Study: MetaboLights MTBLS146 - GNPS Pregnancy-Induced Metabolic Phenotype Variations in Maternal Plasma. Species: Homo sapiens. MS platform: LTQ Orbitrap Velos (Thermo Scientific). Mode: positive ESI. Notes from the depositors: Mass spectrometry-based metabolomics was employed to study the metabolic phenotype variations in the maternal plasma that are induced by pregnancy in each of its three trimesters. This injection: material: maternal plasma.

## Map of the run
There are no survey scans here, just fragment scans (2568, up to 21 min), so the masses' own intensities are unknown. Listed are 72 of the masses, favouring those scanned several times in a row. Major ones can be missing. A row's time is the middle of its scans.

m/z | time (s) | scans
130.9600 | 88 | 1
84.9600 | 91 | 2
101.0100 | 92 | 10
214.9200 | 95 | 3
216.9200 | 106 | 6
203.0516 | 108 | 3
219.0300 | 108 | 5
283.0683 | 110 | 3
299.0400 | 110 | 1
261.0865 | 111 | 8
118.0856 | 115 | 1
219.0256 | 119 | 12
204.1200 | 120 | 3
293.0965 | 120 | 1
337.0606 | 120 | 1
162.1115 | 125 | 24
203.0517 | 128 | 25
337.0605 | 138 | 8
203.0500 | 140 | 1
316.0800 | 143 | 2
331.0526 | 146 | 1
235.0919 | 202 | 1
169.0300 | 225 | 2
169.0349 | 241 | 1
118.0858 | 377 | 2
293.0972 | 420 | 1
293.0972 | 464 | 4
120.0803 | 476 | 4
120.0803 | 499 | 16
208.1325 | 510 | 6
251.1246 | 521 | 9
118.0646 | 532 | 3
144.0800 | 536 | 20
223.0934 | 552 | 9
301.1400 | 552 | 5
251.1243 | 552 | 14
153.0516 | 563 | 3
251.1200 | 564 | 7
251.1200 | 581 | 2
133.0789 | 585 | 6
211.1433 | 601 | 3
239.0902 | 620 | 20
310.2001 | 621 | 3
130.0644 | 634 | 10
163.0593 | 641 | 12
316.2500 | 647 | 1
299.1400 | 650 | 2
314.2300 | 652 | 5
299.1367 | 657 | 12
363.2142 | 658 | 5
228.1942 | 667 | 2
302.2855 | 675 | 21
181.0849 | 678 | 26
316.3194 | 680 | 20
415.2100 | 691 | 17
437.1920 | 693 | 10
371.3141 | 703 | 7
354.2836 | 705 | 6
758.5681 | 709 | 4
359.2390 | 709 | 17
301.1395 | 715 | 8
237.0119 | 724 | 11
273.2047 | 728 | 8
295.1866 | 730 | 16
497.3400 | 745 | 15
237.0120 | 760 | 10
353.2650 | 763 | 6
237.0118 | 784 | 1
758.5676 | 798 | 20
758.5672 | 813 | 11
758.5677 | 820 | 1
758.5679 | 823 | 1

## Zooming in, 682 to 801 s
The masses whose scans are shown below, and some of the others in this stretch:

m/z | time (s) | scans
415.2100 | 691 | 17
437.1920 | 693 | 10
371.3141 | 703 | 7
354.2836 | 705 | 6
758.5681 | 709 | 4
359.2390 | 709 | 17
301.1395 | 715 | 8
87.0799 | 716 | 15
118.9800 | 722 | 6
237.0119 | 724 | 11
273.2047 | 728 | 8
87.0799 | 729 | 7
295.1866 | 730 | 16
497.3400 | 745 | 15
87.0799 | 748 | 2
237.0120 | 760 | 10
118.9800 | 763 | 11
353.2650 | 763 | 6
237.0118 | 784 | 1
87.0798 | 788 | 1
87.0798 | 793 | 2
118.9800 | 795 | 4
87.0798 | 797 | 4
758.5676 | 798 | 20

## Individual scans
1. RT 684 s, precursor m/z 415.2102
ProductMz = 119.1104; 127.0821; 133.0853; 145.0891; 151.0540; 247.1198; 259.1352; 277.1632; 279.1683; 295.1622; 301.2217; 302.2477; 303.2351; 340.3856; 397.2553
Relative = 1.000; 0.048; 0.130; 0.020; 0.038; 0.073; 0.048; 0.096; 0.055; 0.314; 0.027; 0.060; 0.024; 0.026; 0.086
Best ion formula, uncertain: C22H32NaO6+. A better scan would help confirm this. Some main peaks are unassigned, so the spectrum may be mixed.

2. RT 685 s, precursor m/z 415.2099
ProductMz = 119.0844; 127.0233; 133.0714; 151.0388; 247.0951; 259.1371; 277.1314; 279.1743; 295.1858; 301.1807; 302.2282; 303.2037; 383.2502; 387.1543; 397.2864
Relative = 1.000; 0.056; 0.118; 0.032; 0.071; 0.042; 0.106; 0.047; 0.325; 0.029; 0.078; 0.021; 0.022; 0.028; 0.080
Best ion formula, uncertain: C24H31O6+. A better scan would help confirm this.
Annotated peaks: 119.0844 = C9H11+ | 247.0951 = C14H15O4+ | 279.1743 = C20H23O+

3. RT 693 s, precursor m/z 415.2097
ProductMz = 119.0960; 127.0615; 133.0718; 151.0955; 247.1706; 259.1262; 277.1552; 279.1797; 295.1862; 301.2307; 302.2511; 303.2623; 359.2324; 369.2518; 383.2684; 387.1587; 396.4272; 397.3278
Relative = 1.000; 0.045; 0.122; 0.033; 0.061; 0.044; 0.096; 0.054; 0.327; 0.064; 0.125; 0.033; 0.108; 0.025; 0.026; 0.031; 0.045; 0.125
Best ion formula, uncertain: C24H31O6+. A better scan would help confirm this. Some main peaks are unassigned, so the spectrum may be mixed.

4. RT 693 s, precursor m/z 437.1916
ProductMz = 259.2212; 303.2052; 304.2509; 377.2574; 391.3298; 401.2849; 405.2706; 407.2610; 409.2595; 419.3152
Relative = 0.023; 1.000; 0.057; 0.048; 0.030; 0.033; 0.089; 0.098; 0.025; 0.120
Best ion formula, uncertain: C24H30NaO6+. Another ion of the same compound would help confirm this. Some main peaks are unassigned, so the spectrum may be mixed.

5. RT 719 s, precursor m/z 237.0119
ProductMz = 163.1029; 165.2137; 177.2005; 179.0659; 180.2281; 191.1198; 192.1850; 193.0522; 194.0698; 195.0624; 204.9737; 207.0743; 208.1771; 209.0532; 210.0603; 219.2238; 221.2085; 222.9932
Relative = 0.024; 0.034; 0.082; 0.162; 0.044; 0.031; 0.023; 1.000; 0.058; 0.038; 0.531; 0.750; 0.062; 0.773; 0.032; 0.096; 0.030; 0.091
Likely inorganic or metal-containing ion. A better scan would help confirm this.

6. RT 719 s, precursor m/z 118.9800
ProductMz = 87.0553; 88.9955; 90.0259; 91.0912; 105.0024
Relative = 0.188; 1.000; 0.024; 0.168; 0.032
Likely inorganic or metal-containing ion. A better scan would help confirm this.

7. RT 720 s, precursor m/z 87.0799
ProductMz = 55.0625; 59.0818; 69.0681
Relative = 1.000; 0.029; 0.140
Composition C5H11O+; not identified further. A better scan would help confirm this. Some main peaks are unassigned, so the spectrum may be mixed.

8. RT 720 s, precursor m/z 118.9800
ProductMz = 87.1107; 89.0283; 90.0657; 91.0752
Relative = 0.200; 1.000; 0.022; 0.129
Likely inorganic or metal-containing ion. A better scan would help confirm this.

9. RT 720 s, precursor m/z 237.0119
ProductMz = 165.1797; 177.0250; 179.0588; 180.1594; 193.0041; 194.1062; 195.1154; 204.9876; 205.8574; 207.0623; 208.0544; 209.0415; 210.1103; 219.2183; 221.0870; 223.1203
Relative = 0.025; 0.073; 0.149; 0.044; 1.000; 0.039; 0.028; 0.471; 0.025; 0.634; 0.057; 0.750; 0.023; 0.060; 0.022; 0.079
Likely inorganic or metal-containing ion. A better scan would help confirm this.

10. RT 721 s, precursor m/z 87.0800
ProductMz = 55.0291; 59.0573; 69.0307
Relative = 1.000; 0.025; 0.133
Composition C5H11O+; not identified further. A better scan would help confirm this. Some main peaks are unassigned, so the spectrum may be mixed.

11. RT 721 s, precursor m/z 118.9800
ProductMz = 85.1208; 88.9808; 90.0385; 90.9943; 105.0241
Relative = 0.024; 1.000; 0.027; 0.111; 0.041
Likely inorganic or metal-containing ion. A better scan would help confirm this.

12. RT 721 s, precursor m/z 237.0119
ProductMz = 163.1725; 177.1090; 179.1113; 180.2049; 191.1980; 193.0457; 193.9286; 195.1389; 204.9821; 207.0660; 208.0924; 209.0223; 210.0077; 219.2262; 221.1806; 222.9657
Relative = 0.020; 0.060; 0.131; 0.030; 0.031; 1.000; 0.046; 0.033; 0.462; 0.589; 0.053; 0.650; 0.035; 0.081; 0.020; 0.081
Reads as calcium adduct ion (CaC9H11NO2S+).

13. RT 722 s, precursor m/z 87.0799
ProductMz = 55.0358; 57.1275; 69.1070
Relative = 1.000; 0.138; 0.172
Composition C5H11O+; not identified further. A better scan would help confirm this. Some main peaks are unassigned, so the spectrum may be mixed.

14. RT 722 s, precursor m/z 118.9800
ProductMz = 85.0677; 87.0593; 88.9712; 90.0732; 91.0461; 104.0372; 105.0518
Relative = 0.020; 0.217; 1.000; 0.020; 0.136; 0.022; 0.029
Likely inorganic or metal-containing ion. A better scan would help confirm this.

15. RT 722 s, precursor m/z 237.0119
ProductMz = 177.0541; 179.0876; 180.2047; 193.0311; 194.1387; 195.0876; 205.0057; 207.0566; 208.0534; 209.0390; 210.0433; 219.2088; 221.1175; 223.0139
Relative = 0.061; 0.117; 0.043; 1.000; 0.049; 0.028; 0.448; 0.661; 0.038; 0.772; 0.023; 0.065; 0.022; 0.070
Likely inorganic or metal-containing ion. A better scan would help confirm this.

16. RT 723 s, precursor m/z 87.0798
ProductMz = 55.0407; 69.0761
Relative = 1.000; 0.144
Composition C5H11O+; not identified further. A better scan would help confirm this. Some main peaks are unassigned, so the spectrum may be mixed.

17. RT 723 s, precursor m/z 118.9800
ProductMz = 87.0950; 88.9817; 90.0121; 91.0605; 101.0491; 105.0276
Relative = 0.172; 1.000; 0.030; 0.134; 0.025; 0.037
Likely inorganic or metal-containing ion. A better scan would help confirm this.

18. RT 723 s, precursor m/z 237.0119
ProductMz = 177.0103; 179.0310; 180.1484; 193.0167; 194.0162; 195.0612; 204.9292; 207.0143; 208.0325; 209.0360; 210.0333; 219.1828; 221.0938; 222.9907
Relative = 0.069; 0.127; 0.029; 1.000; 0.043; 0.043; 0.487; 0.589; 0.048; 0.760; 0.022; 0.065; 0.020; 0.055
Likely inorganic or metal-containing ion. A better scan would help confirm this.

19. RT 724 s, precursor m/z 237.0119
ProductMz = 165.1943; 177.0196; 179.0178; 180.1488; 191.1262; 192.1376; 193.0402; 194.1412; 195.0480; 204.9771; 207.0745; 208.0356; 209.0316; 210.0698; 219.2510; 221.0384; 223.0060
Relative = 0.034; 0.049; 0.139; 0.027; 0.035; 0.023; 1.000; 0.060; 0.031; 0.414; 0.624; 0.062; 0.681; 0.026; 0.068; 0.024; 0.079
Likely inorganic or metal-containing ion. A better scan would help confirm this.

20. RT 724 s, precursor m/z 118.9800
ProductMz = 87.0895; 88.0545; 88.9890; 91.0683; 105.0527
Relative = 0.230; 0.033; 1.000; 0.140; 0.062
Likely inorganic or metal-containing ion. A better scan would help confirm this.

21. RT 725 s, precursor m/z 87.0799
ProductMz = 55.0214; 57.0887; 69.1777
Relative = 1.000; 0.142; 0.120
Best ion formula, uncertain: C5H11O+. A better scan would help confirm this. Some main peaks are unassigned, so the spectrum may be mixed.

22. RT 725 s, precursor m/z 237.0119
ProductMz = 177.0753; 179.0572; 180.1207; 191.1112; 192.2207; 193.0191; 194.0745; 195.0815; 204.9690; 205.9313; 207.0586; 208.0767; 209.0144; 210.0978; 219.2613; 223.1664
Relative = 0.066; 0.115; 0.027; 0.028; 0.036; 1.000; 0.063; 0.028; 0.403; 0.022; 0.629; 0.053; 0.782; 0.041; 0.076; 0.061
Likely inorganic or metal-containing ion. A better scan would help confirm this.

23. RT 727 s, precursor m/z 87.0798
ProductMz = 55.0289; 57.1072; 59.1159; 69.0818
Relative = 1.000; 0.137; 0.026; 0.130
Best ion formula, uncertain: C5H11O+. A better scan would help confirm this. Some main peaks are unassigned, so the spectrum may be mixed.

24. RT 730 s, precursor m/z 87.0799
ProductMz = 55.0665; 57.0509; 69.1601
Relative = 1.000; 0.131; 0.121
Composition C5H11O+; not identified further. A better scan would help confirm this. Some main peaks are unassigned, so the spectrum may be mixed.

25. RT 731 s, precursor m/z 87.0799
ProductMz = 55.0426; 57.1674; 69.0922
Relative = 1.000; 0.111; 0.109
Composition C5H11O+; not identified further. A better scan would help confirm this. Some main peaks are unassigned, so the spectrum may be mixed.

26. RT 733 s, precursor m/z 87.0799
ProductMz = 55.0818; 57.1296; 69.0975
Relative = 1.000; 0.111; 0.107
Best ion formula, uncertain: C5H11O+. A better scan would help confirm this. Some main peaks are unassigned, so the spectrum may be mixed.

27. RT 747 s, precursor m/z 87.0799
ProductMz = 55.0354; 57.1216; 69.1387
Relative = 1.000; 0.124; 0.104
Best ion formula, uncertain: C5H11O+. A better scan would help confirm this. Some main peaks are unassigned, so the spectrum may be mixed.

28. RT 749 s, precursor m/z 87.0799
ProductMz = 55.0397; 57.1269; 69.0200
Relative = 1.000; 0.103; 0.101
Best ion formula, uncertain: C5H11O+. A better scan would help confirm this. Some main peaks are unassigned, so the spectrum may be mixed.

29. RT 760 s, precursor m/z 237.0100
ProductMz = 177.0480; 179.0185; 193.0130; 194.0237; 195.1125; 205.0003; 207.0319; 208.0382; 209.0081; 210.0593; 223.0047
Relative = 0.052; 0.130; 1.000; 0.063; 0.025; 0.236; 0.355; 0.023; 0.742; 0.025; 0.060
Likely inorganic or metal-containing ion. A better scan would help confirm this.

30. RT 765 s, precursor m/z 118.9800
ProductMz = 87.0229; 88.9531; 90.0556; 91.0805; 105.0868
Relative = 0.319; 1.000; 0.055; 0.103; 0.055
Likely inorganic or metal-containing ion. A better scan would help confirm this.

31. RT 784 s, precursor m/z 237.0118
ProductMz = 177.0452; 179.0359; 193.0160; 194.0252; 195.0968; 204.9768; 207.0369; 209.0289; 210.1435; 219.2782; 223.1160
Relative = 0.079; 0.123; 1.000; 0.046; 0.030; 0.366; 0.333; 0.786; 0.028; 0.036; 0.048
Likely inorganic or metal-containing ion. A better scan would help confirm this.

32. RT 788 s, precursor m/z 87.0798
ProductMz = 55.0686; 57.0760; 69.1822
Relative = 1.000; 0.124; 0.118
Best ion formula, uncertain: C5H11O+. A better scan would help confirm this. Some main peaks are unassigned, so the spectrum may be mixed.

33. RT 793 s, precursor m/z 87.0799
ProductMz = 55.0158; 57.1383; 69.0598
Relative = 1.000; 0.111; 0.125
Best ion formula, uncertain: C5H11O+. A better scan would help confirm this. Some main peaks are unassigned, so the spectrum may be mixed.

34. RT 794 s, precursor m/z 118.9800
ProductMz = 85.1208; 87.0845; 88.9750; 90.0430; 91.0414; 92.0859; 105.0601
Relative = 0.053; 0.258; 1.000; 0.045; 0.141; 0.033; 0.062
Likely inorganic or metal-containing ion. A better scan would help confirm this.

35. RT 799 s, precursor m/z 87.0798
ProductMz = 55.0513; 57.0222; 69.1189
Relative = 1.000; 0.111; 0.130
Composition C5H11O+; not identified further. A better scan would help confirm this. Some main peaks are unassigned, so the spectrum may be mixed.

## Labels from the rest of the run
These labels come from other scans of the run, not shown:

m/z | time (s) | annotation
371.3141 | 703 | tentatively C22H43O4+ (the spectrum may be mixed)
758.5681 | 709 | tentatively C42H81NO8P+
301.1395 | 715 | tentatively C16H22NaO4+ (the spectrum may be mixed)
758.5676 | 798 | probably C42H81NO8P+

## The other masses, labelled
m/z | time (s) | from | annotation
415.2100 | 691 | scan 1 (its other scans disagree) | tentatively C22H32NaO6+ (the spectrum may be mixed)
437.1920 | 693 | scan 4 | tentatively C24H30NaO6+ (the spectrum may be mixed)
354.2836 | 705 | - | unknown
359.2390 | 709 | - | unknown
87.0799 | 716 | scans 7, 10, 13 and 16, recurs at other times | probably C5H11O+ (the spectrum may be mixed) (perhaps background, or a peak's tail)
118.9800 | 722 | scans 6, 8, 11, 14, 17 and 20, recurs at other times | probably an inorganic or metal-containing ion (perhaps background, or a peak's tail)
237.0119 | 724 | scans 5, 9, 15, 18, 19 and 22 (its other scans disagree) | probably an inorganic or metal-containing ion
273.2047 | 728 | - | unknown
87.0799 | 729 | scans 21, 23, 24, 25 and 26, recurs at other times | tentatively C5H11O+ (the spectrum may be mixed) (perhaps background, or a peak's tail)
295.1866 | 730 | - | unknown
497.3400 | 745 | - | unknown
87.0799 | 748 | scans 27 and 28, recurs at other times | tentatively C5H11O+ (the spectrum may be mixed) (perhaps background, or a peak's tail)
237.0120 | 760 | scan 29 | probably an inorganic or metal-containing ion
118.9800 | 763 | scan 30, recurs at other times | probably an inorganic or metal-containing ion (perhaps background, or a peak's tail)
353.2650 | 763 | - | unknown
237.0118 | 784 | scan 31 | probably an inorganic or metal-containing ion
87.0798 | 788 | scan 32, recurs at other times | tentatively C5H11O+ (the spectrum may be mixed) (perhaps background, or a peak's tail)
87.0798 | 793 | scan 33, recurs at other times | tentatively C5H11O+ (the spectrum may be mixed) (perhaps background, or a peak's tail)
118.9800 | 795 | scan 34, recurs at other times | probably an inorganic or metal-containing ion (perhaps background, or a peak's tail)
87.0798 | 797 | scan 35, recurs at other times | probably C5H11O+ (the spectrum may be mixed) (perhaps background, or a peak's tail)